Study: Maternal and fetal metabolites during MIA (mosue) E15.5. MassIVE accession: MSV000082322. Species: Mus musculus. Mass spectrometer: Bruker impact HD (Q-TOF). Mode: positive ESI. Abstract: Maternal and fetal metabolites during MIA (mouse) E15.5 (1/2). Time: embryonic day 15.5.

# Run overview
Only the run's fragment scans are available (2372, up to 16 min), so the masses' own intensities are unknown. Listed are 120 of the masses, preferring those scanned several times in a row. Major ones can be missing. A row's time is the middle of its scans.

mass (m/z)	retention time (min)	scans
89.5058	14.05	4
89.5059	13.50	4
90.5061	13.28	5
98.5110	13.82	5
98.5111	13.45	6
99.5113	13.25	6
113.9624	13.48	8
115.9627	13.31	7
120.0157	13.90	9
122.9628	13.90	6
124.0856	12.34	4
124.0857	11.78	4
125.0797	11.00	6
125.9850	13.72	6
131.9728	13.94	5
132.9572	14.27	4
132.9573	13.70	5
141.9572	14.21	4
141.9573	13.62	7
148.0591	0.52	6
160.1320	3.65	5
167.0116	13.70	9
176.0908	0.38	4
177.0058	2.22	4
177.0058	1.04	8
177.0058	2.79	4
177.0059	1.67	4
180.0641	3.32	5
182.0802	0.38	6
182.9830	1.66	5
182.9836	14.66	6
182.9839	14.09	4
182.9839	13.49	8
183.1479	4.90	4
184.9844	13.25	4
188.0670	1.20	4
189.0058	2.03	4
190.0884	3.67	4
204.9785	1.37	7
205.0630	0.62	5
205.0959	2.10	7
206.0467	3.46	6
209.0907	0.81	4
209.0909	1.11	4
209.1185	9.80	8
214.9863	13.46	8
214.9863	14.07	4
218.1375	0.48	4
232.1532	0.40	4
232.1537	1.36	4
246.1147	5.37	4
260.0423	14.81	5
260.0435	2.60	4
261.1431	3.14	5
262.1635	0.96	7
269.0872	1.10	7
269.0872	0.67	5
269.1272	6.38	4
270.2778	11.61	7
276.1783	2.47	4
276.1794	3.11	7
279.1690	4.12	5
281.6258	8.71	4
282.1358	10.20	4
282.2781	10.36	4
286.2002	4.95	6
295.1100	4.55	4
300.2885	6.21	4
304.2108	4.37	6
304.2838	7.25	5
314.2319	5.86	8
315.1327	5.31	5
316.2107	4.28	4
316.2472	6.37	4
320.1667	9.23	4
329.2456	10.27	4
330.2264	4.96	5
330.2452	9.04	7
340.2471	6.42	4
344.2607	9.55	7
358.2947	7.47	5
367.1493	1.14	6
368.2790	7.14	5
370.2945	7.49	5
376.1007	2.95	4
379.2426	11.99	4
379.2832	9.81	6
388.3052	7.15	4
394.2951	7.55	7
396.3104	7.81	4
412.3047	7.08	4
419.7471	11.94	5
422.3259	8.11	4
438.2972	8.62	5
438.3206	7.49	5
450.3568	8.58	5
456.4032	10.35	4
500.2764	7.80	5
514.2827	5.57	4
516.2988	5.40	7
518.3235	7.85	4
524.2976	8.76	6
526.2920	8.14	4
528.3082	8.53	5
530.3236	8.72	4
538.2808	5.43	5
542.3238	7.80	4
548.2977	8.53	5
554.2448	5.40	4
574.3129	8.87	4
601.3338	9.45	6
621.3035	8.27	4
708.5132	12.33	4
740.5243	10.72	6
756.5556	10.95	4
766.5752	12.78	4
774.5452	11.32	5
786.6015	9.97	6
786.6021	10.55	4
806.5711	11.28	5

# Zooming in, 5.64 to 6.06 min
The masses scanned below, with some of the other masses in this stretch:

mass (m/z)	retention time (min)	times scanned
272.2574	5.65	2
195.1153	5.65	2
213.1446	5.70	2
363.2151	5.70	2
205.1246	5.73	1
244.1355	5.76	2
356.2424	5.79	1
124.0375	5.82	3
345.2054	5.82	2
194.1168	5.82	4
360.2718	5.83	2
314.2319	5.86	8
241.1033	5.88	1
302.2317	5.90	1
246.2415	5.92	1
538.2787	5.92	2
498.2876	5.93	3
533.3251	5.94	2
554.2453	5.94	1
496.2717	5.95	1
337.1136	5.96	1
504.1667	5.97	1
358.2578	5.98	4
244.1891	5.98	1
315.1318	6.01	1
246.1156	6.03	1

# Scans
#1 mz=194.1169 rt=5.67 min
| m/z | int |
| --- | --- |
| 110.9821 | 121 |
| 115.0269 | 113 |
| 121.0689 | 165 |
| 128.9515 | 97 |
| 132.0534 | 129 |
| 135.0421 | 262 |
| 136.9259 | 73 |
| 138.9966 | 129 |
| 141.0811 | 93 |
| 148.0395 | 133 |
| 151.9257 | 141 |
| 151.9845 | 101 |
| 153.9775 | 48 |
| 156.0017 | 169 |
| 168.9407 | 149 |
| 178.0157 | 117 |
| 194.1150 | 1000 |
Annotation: Best ion formula, uncertain: C11H16NO2+. Much of the strong signal is not assigned to this ion.

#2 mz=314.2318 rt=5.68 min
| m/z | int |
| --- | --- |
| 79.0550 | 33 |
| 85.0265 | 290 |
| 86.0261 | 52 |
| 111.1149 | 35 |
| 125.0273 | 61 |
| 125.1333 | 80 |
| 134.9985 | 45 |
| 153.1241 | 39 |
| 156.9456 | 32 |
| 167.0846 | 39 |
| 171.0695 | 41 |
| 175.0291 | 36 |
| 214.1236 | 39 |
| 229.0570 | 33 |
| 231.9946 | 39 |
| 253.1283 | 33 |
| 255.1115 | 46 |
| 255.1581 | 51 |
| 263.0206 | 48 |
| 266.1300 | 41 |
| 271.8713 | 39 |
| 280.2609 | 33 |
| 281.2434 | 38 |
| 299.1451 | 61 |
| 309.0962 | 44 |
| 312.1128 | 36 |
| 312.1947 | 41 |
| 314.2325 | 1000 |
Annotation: Best ion formula, uncertain: C17H32NO4+.

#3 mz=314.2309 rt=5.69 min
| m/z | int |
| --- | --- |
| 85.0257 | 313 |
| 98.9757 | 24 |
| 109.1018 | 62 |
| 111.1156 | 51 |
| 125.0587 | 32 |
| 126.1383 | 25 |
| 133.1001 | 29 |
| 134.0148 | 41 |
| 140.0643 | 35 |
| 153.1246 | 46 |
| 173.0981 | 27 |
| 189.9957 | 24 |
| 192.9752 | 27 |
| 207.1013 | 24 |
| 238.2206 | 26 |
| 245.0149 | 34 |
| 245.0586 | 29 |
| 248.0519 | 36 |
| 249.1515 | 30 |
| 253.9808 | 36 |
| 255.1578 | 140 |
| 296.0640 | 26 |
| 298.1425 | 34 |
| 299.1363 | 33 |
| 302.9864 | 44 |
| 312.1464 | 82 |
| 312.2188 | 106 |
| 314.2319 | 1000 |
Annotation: Best ion formula, uncertain: C17H32NO4+.

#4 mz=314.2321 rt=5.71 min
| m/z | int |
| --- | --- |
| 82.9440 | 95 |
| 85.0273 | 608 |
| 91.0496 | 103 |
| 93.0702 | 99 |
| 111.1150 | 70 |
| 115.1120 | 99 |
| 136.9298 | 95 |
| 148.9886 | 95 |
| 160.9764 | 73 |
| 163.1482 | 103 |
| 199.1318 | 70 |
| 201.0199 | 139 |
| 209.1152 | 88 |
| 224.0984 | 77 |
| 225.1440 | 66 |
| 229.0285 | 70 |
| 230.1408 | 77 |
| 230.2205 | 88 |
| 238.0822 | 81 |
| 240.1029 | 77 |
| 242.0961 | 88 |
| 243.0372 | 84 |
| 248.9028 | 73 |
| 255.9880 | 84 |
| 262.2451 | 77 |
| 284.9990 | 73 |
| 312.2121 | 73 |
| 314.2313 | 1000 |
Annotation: Best ion formula, uncertain: C17H32NO4+.

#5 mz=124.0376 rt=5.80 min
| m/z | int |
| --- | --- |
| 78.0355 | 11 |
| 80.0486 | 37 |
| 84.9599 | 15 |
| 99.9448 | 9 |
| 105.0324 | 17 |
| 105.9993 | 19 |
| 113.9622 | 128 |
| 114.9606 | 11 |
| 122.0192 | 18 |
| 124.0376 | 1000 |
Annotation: Neutral losses: CO2 to 80.0486. By mass alone: 80.0486 C5H6N+.

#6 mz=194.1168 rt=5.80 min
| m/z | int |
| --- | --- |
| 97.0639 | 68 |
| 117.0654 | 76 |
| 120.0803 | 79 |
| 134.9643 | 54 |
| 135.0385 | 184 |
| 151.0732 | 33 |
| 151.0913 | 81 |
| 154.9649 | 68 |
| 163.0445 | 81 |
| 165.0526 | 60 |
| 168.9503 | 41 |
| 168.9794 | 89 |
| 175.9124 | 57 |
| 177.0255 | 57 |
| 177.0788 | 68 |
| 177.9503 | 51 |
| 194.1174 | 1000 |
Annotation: Likely formula C11H15NO2 ([M+H]+, ion C11H16NO2+).

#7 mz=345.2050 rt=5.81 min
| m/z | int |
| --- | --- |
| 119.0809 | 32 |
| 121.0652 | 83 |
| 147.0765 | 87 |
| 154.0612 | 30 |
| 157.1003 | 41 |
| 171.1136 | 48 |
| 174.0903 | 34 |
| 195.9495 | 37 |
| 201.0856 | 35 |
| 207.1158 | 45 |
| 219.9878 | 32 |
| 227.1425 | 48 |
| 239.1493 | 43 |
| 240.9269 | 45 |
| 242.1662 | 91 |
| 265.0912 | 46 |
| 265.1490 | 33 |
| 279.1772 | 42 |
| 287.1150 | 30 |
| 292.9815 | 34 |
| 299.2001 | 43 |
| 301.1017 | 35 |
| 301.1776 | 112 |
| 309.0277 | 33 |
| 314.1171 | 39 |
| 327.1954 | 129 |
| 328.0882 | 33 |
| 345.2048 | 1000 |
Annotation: Likely formula C21H28O4 ([M+H]+, ion C21H29O4+).

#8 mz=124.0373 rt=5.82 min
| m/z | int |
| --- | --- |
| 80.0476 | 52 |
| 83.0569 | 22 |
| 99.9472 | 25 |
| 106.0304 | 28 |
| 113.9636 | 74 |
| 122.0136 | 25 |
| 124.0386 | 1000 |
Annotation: Likely formula C6H5NO2 ([M+H]+, ion C6H6NO2+).

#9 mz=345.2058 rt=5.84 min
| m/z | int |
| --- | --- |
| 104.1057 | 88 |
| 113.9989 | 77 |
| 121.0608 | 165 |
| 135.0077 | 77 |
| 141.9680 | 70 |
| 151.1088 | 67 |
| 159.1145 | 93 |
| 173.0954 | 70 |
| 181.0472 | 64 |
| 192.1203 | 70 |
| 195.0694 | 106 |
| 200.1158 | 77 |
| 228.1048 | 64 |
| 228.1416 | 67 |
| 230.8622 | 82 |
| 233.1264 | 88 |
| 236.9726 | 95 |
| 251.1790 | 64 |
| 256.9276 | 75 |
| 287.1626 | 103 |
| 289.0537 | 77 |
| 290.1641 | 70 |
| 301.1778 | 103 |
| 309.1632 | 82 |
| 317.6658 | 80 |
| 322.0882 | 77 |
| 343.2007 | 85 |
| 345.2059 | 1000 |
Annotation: Best ion formula, uncertain: C21H29O4+.

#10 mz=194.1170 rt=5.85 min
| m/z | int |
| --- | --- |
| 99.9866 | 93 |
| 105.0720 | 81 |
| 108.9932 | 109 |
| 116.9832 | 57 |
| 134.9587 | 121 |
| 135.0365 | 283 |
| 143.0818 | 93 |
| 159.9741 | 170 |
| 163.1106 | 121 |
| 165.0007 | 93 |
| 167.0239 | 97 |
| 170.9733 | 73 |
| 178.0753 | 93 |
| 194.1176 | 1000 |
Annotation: Best ion formula, uncertain: C11H16NO2+.

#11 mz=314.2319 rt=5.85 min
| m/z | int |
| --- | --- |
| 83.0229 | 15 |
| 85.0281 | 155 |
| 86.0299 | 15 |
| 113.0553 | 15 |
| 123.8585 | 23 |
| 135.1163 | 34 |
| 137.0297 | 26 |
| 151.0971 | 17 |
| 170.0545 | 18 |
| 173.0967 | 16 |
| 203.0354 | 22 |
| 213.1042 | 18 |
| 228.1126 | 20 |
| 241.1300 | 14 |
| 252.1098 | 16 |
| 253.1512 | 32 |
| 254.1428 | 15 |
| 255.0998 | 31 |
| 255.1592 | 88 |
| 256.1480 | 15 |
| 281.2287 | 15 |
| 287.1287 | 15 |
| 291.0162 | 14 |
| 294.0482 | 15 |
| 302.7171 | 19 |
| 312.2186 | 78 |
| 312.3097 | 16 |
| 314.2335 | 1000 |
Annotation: Level 3: CAR 10:1 | C17H31NO4 | [M+H]+. Double-bond position and branching are not determined.
Peak formulas, by exact mass: 85.0281 C4H5O2+ | 135.1163 C10H15+ | 255.1592 C14H23O4+ (loss of C3H9N) | 314.2335 C17H32NO4+ (precursor)

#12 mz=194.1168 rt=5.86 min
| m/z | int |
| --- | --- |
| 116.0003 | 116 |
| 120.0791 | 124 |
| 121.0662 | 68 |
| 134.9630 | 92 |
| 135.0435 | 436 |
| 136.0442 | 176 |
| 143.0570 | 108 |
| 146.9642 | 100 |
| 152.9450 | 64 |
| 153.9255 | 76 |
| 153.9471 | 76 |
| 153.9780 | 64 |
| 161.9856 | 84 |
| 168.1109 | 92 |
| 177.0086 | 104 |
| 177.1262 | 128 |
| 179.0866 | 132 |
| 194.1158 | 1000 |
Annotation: Likely formula C11H15NO2 ([M+H]+, ion C11H16NO2+).

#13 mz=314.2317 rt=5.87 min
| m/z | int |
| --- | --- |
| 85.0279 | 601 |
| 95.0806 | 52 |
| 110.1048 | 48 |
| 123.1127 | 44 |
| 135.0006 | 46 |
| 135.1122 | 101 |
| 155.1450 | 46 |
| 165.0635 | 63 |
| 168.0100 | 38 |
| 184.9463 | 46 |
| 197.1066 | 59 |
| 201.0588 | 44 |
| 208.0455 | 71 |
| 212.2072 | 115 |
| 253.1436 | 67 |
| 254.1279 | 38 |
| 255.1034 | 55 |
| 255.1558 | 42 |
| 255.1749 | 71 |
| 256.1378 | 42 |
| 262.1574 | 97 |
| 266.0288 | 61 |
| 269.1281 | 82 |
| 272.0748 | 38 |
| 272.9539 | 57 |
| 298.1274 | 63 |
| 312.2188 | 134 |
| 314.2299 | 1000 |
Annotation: Best ion formula, uncertain: C17H32NO4+.

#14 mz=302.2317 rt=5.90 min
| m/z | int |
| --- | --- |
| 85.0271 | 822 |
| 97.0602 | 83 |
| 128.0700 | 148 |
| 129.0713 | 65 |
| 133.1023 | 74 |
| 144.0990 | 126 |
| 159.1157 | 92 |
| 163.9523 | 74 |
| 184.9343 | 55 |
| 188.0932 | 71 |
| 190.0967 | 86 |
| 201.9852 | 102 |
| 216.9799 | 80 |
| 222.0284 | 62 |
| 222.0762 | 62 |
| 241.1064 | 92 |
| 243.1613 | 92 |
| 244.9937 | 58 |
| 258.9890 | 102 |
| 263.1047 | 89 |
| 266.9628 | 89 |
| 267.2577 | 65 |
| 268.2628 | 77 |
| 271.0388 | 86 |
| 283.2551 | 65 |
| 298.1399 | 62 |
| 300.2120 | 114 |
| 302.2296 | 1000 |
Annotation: Best ion formula, uncertain: C16H32NO4+. Likely class: Fatty Acyls.
Peak formulas, by exact mass: 85.0271 C4H5O2+ | 128.0700 C6H10NO2+ | 159.1157 C12H15+ | 302.2296 C16H32NO4+ (precursor)

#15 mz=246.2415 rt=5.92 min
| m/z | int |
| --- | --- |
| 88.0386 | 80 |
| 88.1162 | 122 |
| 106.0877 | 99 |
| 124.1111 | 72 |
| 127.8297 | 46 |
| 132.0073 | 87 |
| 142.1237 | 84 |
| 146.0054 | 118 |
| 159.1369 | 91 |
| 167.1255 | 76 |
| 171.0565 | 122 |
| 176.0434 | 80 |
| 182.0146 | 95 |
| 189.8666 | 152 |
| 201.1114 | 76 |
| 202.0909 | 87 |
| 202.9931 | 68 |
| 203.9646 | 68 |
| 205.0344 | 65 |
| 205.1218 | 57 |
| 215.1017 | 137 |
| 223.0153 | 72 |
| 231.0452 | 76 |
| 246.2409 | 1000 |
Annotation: Best ion formula, uncertain: C14H32NO2+. A better scan would help confirm this.

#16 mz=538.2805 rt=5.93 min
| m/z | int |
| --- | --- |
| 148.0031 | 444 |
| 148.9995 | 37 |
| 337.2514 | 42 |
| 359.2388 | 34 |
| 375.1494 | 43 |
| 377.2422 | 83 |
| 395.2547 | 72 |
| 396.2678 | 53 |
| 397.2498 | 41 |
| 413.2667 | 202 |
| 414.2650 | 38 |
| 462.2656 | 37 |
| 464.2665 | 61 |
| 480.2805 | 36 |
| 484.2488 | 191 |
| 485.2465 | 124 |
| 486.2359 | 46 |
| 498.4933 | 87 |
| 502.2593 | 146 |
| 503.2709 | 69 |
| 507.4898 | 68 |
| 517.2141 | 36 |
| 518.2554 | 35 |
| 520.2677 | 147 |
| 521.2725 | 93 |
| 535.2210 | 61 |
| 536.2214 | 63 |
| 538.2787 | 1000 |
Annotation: [M+Na]+ of C26H45NO7S: Taurocholic acid, CC(CCC(=O)NCCS(=O)(=O)O)C1CCC2C3C(O)CC4CC(O)CCC4(C)C3CC(O)C12C, or an isomer much like it. Likely class: Steroids and steroid derivatives.
Peak formulas, by exact mass: 148.0031 C2H7NNaO3S+ | 462.2656 C26H40NO4S+ | 464.2665 C22H42NO7S+ (loss of C4H3Na) | 520.2677 C26H43NNaO6S+ (loss of H2O) | 538.2787 C26H45NNaO7S+ (precursor)
Ranked candidates for C26H45NO7S [M+Na]+: 0.44 Taurocholic acid, CC(CCC(=O)NCCS(=O)(=O)O)C1CCC2C3C(O)CC4CC(O)CCC4(C)C3CC(O)C12C | 0.10 CC(CCC(=O)NCCS(=O)(=O)O)C1CCC2C3(O)CCC4CC(O)CCC4(C)C3CC(O)C12C | 0.08 CC(CCC(=O)NCCS(=O)(=O)O)C1CCC2C3CC(O)C4CC(O)CCC4(C)C3CC(O)C12C | 0.05 CC(CCC(=O)NCCS(=O)(=O)O)C1CCC2C3C(O)CC4CC(O)CCC4(C)C3(O)CCC12C | 0.33 not listed

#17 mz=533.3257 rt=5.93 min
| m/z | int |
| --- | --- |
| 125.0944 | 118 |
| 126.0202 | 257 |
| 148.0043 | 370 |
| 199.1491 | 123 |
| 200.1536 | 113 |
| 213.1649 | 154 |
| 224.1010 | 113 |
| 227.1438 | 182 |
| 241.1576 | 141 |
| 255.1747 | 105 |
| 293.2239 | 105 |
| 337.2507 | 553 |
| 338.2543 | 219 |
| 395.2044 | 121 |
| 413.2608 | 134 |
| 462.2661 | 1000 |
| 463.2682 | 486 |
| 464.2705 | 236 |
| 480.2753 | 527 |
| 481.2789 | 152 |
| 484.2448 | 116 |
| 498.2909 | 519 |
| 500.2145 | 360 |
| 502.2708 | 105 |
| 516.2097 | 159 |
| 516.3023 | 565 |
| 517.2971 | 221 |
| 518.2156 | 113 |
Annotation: Elutes with scan 16, and the two masses fit one molecule, C26H45NO7S, as [M+Na]+ there and [M+NH4]+ here. [M+NH4]+ of C26H45NO7S; probably Taurocholic acid, CC(CCC(=O)NCCS(=O)(=O)O)C1CCC2C3C(O)CC4CC(O)CCC4(C)C3CC(O)C12C or a near isomer. Likely class: Steroids and steroid derivatives.
Peak formulas, by exact mass: 125.0944 C8H13O+ | 148.0043 C4H6NO3S+ | 199.1491 C12H23S+ | 213.1649 C13H25S+ | 227.1438 C13H23OS+ | 241.1576 C17H21O+ | 255.1747 C15H27OS+ | 395.2044 C18H35O7S+ | 462.2661 C26H40NO4S+ | 480.2753 C26H42NO5S+ (loss of 2 H2O + NH3)
Ranked candidates for C26H45NO7S [M+NH4]+: 0.41 Taurocholic acid, CC(CCC(=O)NCCS(=O)(=O)O)C1CCC2C3C(O)CC4CC(O)CCC4(C)C3CC(O)C12C | 0.09 CC(CCC(=O)NCCS(=O)(=O)O)C1CCC2C3(O)CCC4CC(O)CCC4(C)C3CC(O)C12C | 0.05 CC(CCC(=O)NCCS(=O)(=O)O)C1CCC2C3C(O)CC4CC(O)CCC4(C)C3(O)CCC12C | 0.05 CC1CC(O)CC2CC(O)C3C(CC(O)C4(C)C(C(C)CCC(=O)NCCS(=O)(=O)O)CCC34)C12 | 0.04 CC(CCC(=O)NCCS(=O)(=O)O)C1C(O)CC2C3C(O)CC4CC(O)CCC4(C)C3CCC21C | 0.36 not listed

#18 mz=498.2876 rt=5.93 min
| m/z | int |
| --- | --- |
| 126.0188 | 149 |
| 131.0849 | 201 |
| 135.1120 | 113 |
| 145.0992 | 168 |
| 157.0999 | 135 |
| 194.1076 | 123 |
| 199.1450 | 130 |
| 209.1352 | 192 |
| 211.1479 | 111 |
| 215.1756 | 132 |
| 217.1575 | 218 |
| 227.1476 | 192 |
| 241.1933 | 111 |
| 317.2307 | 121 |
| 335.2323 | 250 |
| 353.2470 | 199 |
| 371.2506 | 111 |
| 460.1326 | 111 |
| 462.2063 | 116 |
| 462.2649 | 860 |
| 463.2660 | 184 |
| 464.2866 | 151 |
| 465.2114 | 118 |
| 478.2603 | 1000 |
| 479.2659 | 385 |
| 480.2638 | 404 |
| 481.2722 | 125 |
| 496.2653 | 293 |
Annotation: Best ion formula, uncertain: C26H44NO6S+. Likely class: Steroids and steroid derivatives.
Peak formulas, by exact mass: 126.0188 C5H4NO3+ | 131.0849 C10H11+ | 145.0992 C11H13+ | 157.0999 C12H13+ | 199.1450 C15H19+ | 211.1479 C16H19+ | 217.1575 C15H21O+ | 241.1933 C18H25+ | 317.2307 C17H33O5+ | 335.2323 C24H31O+ | 462.2649 C26H40NO4S+ (loss of 2 H2O)

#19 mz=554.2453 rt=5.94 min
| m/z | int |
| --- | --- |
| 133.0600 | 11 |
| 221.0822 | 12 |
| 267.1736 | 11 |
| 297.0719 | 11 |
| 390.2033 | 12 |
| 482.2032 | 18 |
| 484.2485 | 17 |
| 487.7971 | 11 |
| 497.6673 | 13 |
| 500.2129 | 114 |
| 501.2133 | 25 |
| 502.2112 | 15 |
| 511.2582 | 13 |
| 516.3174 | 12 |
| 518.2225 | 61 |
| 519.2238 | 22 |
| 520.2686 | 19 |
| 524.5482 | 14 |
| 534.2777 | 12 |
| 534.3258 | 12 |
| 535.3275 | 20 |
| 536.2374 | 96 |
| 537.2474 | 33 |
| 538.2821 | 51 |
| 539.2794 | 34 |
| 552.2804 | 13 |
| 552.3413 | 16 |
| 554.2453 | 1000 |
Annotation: Neutral losses: 2 H2O to 518.2225, 3 H2O to 500.2129.

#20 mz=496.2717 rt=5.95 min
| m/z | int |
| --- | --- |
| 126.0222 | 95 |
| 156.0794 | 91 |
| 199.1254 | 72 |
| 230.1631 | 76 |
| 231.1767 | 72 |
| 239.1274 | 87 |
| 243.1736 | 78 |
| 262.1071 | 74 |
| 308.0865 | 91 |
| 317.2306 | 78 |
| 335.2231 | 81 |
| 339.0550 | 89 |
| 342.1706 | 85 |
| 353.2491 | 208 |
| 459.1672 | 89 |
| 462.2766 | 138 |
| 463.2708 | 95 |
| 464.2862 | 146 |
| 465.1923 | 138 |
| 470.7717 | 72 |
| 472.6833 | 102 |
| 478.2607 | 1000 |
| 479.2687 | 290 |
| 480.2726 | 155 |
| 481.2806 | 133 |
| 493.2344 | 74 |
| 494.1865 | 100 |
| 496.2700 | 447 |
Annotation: Best ion formula, uncertain: C26H42NO6S+. Likely class: Steroids and steroid derivatives.
Peak formulas, by exact mass: 126.0222 C2H8NO3S+ | 156.0794 C11H10N+ | 231.1767 C13H27OS+ | 239.1274 C13H19O4+ | 243.1736 C17H23O+ | 317.2306 C17H33O5+ | 335.2231 C17H35O4S+ | 342.1706 C17H28NO4S+ | 353.2491 C21H37O2S+ | 478.2607 C26H40NO5S+ (loss of H2O) | 496.2700 C26H42NO6S+ (precursor)

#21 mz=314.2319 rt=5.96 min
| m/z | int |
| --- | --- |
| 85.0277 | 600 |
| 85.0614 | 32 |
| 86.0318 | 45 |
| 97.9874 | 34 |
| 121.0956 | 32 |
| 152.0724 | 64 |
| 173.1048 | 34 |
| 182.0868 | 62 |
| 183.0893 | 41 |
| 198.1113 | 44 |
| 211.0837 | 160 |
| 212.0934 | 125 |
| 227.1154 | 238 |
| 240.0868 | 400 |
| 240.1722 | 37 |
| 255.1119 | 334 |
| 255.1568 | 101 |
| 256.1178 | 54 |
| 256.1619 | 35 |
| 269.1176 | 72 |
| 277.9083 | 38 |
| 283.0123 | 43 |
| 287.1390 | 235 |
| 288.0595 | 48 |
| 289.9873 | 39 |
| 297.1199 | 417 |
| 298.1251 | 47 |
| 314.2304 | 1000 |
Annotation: Best ion formula, uncertain: C17H32NO4+.

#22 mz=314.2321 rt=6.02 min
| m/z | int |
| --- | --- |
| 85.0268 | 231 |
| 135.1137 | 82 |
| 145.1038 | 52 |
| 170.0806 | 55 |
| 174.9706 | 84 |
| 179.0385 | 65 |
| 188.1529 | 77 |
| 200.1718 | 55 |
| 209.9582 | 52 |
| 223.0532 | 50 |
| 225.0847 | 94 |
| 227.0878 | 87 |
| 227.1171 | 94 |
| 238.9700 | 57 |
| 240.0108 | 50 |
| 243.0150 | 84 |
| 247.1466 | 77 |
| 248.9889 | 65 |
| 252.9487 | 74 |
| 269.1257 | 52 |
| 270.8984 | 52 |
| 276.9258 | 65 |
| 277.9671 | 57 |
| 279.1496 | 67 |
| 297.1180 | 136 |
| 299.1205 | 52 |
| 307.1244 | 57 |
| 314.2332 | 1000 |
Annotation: No annotation.

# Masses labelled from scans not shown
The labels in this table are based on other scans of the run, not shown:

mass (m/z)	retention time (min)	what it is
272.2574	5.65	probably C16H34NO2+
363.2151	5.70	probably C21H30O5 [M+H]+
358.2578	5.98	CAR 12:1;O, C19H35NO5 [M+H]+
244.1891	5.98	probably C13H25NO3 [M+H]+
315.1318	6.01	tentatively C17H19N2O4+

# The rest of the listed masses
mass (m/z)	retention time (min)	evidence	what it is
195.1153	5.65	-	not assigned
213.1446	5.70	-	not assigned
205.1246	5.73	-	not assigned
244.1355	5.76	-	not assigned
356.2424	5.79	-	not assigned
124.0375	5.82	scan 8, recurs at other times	probably C6H5NO2 [M+H]+ (perhaps background, or a peak's tail)
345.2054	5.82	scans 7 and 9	probably C21H28O4 [M+H]+
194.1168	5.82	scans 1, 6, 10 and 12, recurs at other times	probably C11H15NO2 [M+H]+ (perhaps background, or a peak's tail)
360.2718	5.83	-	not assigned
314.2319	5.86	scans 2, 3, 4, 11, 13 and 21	CAR 10:1, C17H31NO4 [M+H]+
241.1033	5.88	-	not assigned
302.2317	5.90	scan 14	tentatively C16H32NO4+
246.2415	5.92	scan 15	tentatively C14H32NO2+
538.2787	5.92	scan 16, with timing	probably [M+Na]+ of the molecule that gives 533.3251 (likely Taurocholic acid or an isomer)
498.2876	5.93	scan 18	tentatively C26H44NO6S+
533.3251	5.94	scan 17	likely Taurocholic acid or an isomer, C26H45NO7S [M+NH4]+
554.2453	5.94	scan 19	not assigned
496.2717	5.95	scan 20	tentatively C26H42NO6S+
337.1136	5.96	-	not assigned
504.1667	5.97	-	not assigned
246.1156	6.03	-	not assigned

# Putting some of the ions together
- At 5.94 min, 2 masses probably come from one molecule, likely Taurocholic acid or an isomer (C26H45NO7S): 533.3251 [M+NH4]+ and 538.2787 [M+Na]+.